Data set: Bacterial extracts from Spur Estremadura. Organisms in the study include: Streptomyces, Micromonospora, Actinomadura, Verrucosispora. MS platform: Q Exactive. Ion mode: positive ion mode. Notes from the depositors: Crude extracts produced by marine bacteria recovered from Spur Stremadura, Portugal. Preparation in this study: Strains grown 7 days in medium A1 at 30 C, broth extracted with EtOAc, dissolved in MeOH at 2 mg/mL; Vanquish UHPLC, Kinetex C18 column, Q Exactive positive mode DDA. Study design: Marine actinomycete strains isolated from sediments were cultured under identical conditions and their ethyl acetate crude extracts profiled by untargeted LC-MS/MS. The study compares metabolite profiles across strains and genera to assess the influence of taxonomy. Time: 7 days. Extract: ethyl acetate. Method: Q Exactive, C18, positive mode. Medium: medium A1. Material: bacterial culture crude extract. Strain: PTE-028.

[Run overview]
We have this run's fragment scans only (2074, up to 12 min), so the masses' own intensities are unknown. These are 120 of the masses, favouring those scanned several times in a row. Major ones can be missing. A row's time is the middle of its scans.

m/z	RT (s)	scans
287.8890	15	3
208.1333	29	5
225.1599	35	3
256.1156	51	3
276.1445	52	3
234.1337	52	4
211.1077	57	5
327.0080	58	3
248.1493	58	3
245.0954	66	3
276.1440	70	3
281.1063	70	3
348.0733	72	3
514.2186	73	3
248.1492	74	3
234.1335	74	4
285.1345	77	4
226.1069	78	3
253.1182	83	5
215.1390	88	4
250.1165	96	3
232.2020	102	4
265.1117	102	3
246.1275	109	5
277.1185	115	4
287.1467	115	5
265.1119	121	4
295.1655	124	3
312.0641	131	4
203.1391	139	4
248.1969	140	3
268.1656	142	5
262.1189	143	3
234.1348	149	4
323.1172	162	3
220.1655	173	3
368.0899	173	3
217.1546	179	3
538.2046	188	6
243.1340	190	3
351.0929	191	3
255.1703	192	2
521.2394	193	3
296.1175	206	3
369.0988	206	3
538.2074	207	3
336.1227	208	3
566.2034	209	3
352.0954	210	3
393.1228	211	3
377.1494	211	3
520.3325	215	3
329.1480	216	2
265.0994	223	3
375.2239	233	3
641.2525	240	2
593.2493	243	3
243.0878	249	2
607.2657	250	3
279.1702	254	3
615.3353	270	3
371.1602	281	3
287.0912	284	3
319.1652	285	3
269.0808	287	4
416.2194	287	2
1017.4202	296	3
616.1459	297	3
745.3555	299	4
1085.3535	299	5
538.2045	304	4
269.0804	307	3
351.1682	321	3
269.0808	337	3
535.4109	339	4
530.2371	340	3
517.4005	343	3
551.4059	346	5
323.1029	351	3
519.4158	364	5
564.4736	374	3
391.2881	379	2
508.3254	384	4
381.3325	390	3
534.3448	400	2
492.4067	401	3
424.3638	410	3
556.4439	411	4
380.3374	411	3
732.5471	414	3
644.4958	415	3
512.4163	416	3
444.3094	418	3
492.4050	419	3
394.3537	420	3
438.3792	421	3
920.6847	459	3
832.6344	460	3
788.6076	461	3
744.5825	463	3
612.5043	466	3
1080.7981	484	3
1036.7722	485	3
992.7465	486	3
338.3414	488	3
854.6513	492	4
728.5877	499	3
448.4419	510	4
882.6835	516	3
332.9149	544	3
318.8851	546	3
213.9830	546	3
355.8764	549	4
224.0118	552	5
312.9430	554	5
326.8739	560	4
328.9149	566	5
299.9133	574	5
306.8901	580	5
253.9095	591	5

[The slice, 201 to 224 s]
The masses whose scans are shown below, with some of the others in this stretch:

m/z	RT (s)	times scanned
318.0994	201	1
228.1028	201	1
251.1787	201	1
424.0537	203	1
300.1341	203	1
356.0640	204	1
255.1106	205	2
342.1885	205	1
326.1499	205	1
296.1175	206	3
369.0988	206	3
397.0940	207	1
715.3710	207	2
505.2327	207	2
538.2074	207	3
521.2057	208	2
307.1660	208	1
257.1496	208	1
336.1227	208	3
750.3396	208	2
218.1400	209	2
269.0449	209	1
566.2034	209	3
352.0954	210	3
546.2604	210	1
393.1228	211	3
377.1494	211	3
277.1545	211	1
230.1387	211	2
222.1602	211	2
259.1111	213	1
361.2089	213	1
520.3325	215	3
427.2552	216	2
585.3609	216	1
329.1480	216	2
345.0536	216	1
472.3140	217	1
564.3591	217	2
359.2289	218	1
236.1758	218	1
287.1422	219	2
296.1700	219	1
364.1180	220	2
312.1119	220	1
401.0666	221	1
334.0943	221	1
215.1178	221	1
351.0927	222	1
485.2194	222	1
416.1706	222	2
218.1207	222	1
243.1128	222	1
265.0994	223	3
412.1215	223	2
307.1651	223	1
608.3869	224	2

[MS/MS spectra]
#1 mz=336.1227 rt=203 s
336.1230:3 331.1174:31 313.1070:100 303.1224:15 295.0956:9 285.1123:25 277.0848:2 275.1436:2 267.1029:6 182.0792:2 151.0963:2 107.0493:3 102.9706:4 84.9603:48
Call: Likely calcium adduct ion: CaC14H22N3O4+.

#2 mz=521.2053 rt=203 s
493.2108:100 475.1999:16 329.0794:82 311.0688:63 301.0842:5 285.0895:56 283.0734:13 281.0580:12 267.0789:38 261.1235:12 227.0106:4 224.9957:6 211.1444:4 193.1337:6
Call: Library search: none. Formula: undetermined. Precursor loses CO to 493.2108, CH2O2 to 475.1999.

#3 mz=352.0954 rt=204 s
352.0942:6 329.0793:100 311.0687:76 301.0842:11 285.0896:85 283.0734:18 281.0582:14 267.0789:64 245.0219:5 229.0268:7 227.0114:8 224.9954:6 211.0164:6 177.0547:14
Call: Likely iron adduct ion: FeC14H22N3O4+. This scan alone may not settle the call.

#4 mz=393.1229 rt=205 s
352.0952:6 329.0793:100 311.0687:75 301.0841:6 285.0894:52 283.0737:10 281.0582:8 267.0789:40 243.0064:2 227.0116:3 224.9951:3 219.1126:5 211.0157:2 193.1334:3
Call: Likely iron adduct ion: FeC18H27NO5+.

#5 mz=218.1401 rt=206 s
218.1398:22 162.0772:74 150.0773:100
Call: Tentatively 9-methyl-N-(3-methylbut-2-enyl)purin-6-amine, CC(C)=CCNc1ncnc2c1ncn2C (C11H15N5, [M+H]+).
Possible structures for C11H15N5 [M+H]+ (probability):
- 9-methyl-N-(3-methylbut-2-enyl)purin-6-amine, CC(C)=CCNc1ncnc2c1ncn2C: 51%
- CC(C)=CCNc1ncnc2c1cnn2C: 7%
- 7-methyl-N-(3-methylbut-2-enyl)purin-6-amine, CC(C)=CCNc1ncnc2ncn(C)c12: 7%
- other: 35%
Annotated peaks:
- 218.1398 = C11H16N5+ precursor
- 162.0772 = C7H8N5+ (loss of C4H8)
- 150.0773 = C6H8N5+ (loss of C5H8)

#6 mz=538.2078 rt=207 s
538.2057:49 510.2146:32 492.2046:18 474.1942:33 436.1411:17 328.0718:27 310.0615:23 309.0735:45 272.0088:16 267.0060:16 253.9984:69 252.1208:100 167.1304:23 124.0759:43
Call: Tentative composition C27H33NNaO9+. Another ion of the same compound would help confirm this.
Annotated peaks:
- 538.2057 = C27H33NNaO9+ precursor
- 436.1411 = C24H22NO7+
- 309.0735 = C16H14NaO5+
- 252.1208 = C11H19NNaO4+
- 124.0759 = C7H10NO+

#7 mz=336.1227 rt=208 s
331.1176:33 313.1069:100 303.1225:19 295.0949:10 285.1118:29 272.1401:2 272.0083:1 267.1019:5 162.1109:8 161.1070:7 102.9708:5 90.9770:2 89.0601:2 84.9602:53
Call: Likely calcium adduct ion: CaC14H22N3O4+.

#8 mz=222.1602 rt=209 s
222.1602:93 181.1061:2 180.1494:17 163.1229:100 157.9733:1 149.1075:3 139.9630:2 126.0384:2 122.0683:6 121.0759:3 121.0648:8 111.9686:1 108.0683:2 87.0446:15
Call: Ion C12H20N3O+, likely [M+H]+ of C12H19N3O; structure open.
Annotated peaks:
- 222.1602 = C12H20N3O+ precursor
- 180.1494 = C10H18N3+ (loss of C2H2O)
- 163.1229 = C10H15N2+ (loss of C2H5NO)
- 121.0648 = C8H9O+ (loss of C4H11N3)

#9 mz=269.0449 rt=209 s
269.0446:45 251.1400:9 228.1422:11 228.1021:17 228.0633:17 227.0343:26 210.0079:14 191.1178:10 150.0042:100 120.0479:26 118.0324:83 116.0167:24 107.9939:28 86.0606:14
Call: Ion C8H17N2O2S3+, likely [M+H]+ of C8H16N2O2S3; structure open.
Possible structures for C8H16N2O2S3 [M+H]+ (probability):
- N-[2-(2-acetamidoethyltrisulfanyl)ethyl]acetamide, CC(=O)NCCSSSCCNC(C)=O: 48%
- other: 52%
Annotated peaks:
- 269.0446 = C8H17N2O2S3+ precursor
- 227.0343 = C6H15N2OS3+ (loss of C2H2O)
- 210.0079 = C6H12NOS3+ (loss of C2H5NO)
- 150.0042 = C4H8NOS2+ (loss of C4H9NOS)
- 120.0479 = C4H10NOS+ (loss of C4H7NOS2)
- 118.0324 = C4H8NOS+ (loss of C4H9NOS2)
- 116.0167 = C4H6NOS+ (loss of C4H11NOS2)
- 107.9939 = C2H6NS2+ (loss of C6H11NO2S)
- 86.0606 = C4H8NO+ (loss of C4H9NOS3)

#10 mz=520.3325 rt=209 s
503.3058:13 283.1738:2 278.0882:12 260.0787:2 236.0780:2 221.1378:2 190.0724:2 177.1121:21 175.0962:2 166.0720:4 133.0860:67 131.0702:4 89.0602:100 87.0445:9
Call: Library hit: undecaethylene glycol; C22H46O12; [M+NH4]+; OCCOCCOCCOCCOCCOCCOCCOCCOCCOCCOCCO.
Annotated peaks:
- 503.3058 = C22H47O12+ (loss of NH3)
- 221.1378 = C10H21O5+ from *CCOCCOCCOCCOCCO
- 177.1121 = C8H17O4+ from *CCOCCOCCOCCO
- 175.0962 = C8H15O4+
- 133.0860 = C6H13O3+ from *CCOCCOCCO
- 131.0702 = C6H11O3+
- 89.0602 = C4H9O2+ from *CCOCCO
- 87.0445 = C4H7O2+

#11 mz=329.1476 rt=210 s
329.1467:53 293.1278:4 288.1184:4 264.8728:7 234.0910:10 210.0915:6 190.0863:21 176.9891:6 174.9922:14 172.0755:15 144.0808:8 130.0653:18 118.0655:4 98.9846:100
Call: [M+Na]+ of C16H22N2O4, probably COc1cc(C=CC(=O)NCCCCNC(C)=O)ccc1O. Another ion of the same compound would help confirm this.
Annotated peaks:
- 329.1467 = C16H22N2NaO4+ precursor
- 234.0910 = C16H12NO+
- 210.0915 = C14H12NO+
- 190.0863 = C11H12NO2+ (loss of C5H10NNaO2)
- 172.0755 = C11H10NO+ (loss of C5H12NNaO3)
- 144.0808 = C10H10N+ (loss of C6H12NNaO4)
- 130.0653 = C9H8N+ (loss of C7H14NNaO4)

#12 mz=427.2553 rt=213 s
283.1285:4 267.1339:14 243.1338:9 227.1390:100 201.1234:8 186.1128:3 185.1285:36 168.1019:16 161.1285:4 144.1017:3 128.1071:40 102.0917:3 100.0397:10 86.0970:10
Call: Tentative composition C20H35N4O6+.
Annotated peaks:
- 267.1339 = C13H19N2O4+ (loss of C7H16N2O2)
- 243.1338 = C11H19N2O4+ (loss of C9H16N2O2)
- 227.1390 = C11H19N2O3+
- 201.1234 = C9H17N2O3+
- 185.1285 = C9H17N2O2+
- 168.1019 = C9H14NO2+
- 128.1071 = C7H14NO+
- 100.0397 = C4H6NO2+
- 86.0970 = C5H12N+

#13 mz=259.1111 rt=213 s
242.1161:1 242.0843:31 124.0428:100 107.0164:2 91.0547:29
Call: Ion C11H19N2O3S+, likely [M+H]+ of C11H18N2O3S; structure open.
Annotated peaks:
- 242.0843 = C11H16NO3S+ (loss of NH3)
- 124.0428 = C3H10NO2S+ (loss of C8H9NO)
- 91.0547 = C7H7+ (loss of C4H12N2O3S)

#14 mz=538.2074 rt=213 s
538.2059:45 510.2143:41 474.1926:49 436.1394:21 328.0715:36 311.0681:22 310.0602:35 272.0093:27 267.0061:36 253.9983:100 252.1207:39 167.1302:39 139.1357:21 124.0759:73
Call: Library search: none. Formula: undetermined. Precursor loses CO to 510.2143, CH2O2 + H2O to 474.1926. Low-mass fragments fit 124.0759 C7H10NO+.

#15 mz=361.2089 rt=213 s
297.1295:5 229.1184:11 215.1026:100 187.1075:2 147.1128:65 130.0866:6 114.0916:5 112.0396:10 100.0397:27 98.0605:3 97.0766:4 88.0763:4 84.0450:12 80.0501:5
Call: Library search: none. Formula: undetermined. Low-mass fragments fit 147.1128 C6H15N2O2+, 130.0866 C6H12NO2+, 114.0916 C6H12NO+, 112.0396 C5H6NO2+, 100.0397 C4H6NO2+, 84.0450 C4H6NO+, 80.0501 C5H6N+.

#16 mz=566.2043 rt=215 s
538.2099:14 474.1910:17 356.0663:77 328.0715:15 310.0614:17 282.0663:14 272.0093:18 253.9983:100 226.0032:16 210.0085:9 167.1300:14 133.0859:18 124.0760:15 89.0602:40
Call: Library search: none. Formula: undetermined. Precursor loses CO to 538.2099. Low-mass fragments fit 124.0760 C7H10NO+, 89.0602 C4H9O2+. Possible markers: 89.0602 (polyethylene glycol unit).

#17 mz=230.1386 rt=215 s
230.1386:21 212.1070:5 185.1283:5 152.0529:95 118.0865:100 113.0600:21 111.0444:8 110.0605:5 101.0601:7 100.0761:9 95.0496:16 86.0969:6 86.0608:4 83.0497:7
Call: Ion formula C11H20NO4+; adduct and structure open. This scan alone may not settle the call.
Annotated peaks:
- 230.1386 = C11H20NO4+ precursor
- 113.0600 = C6H9O2+ (loss of C5H11NO2)
- 111.0444 = C6H7O2+ (loss of C5H13NO2)
- 101.0601 = C5H9O2+ (loss of C6H11NO2)
- 95.0496 = C6H7O+ (loss of C5H13NO3)
- 83.0497 = C5H7O+ (loss of C6H13NO3)

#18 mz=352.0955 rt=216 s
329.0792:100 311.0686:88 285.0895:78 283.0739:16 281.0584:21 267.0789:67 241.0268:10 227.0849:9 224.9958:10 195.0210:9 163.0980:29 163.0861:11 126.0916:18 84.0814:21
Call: Likely iron adduct ion: FeC14H22N3O4+.

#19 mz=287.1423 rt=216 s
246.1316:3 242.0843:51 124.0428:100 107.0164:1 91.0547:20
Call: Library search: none. Candidate ion formulas, none certain: C13H23N2O3S+ 0.73. Top candidate: [M+H]+ of C13H22N2O3S. Assuming C13H23N2O3S+: fragments: 242.0843 C11H16NO3S+, 124.0428 C3H10NO2S+, 91.0547 C7H7+. Precursor loses C2H7N to 242.0843.

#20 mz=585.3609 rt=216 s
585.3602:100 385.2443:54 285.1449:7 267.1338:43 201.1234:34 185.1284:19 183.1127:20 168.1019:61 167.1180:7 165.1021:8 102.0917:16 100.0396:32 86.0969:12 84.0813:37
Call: Ion C27H49N6O8+, likely [M+H]+ of C27H48N6O8; structure open.
Annotated peaks:
- 585.3602 = C27H49N6O8+ precursor
- 385.2443 = C18H33N4O5+
- 267.1338 = C13H19N2O4+
- 201.1234 = C9H17N2O3+
- 185.1284 = C9H17N2O2+
- 183.1127 = C9H15N2O2+
- 168.1019 = C9H14NO2+
- 167.1180 = C9H15N2O+
- 165.1021 = C9H13N2O+
- 102.0917 = C5H12NO+
- 100.0396 = C4H6NO2+
- 86.0969 = C5H12N+
- 84.0813 = C5H10N+

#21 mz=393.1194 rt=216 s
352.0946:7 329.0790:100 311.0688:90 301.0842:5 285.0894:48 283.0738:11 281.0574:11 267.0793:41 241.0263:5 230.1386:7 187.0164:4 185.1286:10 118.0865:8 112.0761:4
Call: Likely iron adduct ion: FeC18H27NO5+.

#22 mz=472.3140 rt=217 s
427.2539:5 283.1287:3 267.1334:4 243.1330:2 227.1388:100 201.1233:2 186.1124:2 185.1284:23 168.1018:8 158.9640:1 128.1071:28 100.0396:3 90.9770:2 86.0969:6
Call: Ion C22H42N5O6+, likely [M+H]+ of C22H41N5O6; structure open.
Annotated peaks:
- 427.2539 = C20H35N4O6+ (loss of C2H7N)
- 267.1334 = C13H19N2O4+
- 227.1388 = C11H19N2O3+
- 185.1284 = C9H17N2O2+
- 168.1018 = C9H14NO2+
- 128.1071 = C7H14NO+
- 86.0969 = C5H12N+

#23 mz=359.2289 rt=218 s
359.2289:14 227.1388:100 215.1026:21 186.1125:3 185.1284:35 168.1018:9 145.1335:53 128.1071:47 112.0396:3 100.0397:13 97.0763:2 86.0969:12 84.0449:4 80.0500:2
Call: Tentative composition C16H31N4O5+.
Annotated peaks:
- 359.2289 = C16H31N4O5+ precursor
- 227.1388 = C11H19N2O3+ (loss of C5H12N2O2)
- 215.1026 = C9H15N2O4+ (loss of C7H16N2O)
- 185.1284 = C9H17N2O2+ (loss of C7H14N2O3)
- 168.1018 = C9H14NO2+ (loss of C7H17N3O3)
- 145.1335 = C7H17N2O+
- 128.1071 = C7H14NO+
- 100.0397 = C4H6NO2+
- 86.0969 = C5H12N+

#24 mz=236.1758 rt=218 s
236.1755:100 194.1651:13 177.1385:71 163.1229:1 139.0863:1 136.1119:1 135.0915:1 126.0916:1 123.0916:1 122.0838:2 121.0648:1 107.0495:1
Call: Ion formula C13H22N3O+; adduct and structure open.
Annotated peaks:
- 236.1755 = C13H22N3O+ precursor
- 194.1651 = C11H20N3+ (loss of C2H2O)
- 177.1385 = C11H17N2+ (loss of C2H5NO)

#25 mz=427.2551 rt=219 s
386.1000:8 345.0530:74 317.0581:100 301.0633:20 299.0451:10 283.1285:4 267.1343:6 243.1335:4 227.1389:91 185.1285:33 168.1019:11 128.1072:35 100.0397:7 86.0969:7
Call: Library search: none. Formula: undetermined. Low-mass fragments fit 128.1072 C7H14NO+, 100.0397 C4H6NO2+, 86.0969 C5H12N+.

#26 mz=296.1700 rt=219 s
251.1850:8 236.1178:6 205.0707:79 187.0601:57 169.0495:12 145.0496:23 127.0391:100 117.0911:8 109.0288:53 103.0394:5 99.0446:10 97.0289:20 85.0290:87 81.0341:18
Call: Ion C12H26NO7+, likely [M+NH4]+ of C12H22O7; structure open.
Possible structures for C12H22O7 [M+NH4]+ (probability):
- CCCCOC1OC(COC(C)=O)C(O)C(O)C1O (in silico): 12%
- other: 88%
Annotated peaks:
- 145.0496 = C6H9O4+
- 127.0391 = C6H7O3+
- 117.0911 = C6H13O2+ (loss of C6H13NO5)
- 109.0288 = C6H5O2+
- 103.0394 = C4H7O3+ (loss of C8H19NO4)
- 99.0446 = C5H7O2+
- 97.0289 = C5H5O2+
- 85.0290 = C4H5O2+
- 81.0341 = C5H5O+

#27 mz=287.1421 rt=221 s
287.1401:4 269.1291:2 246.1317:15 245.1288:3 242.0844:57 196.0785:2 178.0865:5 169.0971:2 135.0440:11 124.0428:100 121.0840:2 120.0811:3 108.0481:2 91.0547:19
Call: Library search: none. Candidate ion formulas, none certain: C13H23N2O3S+ 0.89. Top candidate: [M+H]+ of C13H22N2O3S. Assuming C13H23N2O3S+: fragments: 242.0844 C11H16NO3S+, 178.0865 C10H12NO2+, 135.0440 C8H7O2+, 124.0428 C3H10NO2S+, 91.0547 C7H7+. Precursor loses C2H7N to 242.0844.

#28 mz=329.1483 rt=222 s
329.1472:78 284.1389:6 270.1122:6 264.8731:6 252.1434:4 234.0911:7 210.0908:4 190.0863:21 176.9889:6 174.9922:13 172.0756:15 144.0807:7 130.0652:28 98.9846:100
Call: [M+Na]+ of C16H22N2O4, probably COc1cc(C=CC(=O)NCCCCNC(C)=O)ccc1O. Another ion of the same compound would help confirm this.
Annotated peaks:
- 329.1472 = C16H22N2NaO4+ precursor
- 270.1122 = C16H16NO3+
- 234.0911 = C16H12NO+
- 190.0863 = C11H12NO2+ (loss of C5H10NNaO2)
- 172.0756 = C11H10NO+ (loss of C5H12NNaO3)
- 144.0807 = C10H10N+ (loss of C6H12NNaO4)
- 130.0652 = C9H8N+ (loss of C7H14NNaO4)

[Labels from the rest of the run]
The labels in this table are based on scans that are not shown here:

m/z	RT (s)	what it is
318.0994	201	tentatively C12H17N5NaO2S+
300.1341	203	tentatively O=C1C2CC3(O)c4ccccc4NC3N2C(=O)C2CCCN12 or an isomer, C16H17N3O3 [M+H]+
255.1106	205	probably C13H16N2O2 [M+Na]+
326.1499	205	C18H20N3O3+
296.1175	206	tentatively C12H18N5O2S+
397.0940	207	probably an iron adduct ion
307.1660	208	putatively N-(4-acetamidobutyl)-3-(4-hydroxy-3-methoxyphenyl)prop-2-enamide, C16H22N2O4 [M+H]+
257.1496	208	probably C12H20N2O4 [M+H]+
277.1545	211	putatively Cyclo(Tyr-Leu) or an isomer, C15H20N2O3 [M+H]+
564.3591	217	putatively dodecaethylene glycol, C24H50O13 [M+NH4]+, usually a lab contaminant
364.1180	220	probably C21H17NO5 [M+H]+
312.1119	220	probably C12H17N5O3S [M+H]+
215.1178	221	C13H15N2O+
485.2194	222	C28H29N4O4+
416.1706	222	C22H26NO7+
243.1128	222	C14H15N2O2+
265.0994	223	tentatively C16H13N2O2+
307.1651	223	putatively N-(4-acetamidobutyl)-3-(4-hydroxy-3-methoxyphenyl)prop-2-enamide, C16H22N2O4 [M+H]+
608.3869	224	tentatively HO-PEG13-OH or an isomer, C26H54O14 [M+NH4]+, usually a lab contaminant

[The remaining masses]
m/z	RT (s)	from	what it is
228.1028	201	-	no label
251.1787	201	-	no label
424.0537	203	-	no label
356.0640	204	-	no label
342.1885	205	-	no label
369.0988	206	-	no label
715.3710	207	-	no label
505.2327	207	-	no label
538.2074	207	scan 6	tentatively C27H33NNaO9+
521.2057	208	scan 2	no label
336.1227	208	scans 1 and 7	probably a calcium adduct ion
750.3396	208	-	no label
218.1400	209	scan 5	tentatively 9-methyl-N-(3-methylbut-2-enyl)purin-6-amine, C11H15N5 [M+H]+
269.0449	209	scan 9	probably C8H16N2O2S3 [M+H]+
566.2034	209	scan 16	no label
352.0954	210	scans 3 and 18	probably an iron adduct ion
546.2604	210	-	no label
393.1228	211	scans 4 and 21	probably an iron adduct ion
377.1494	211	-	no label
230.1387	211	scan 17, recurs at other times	probably C11H20NO4+ (perhaps background, or a peak's tail)
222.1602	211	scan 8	probably C12H19N3O [M+H]+
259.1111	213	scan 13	probably C11H18N2O3S [M+H]+
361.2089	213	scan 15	no label
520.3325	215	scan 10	putatively undecaethylene glycol, C22H46O12 [M+NH4]+, usually a lab contaminant
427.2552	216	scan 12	tentatively C20H35N4O6+
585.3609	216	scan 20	probably C27H48N6O8 [M+H]+
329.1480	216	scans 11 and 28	likely COc1cc(C=CC(=O)NCCCCNC(C)=O)ccc1O, C16H22N2O4 [M+Na]+
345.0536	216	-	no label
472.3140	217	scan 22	probably C22H41N5O6 [M+H]+
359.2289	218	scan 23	tentatively C16H31N4O5+
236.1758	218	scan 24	C13H22N3O+
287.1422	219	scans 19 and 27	no label
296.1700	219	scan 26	probably C12H22O7 [M+NH4]+
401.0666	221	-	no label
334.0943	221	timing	probably [M+Na]+ of the molecule that gives 312.1119 (C12H17N5O3S)
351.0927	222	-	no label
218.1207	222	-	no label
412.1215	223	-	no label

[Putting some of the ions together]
- At 220 s, 2 masses probably come from one molecule, C12H17N5O3S: 312.1119 [M+H]+ and 334.0943 [M+Na]+.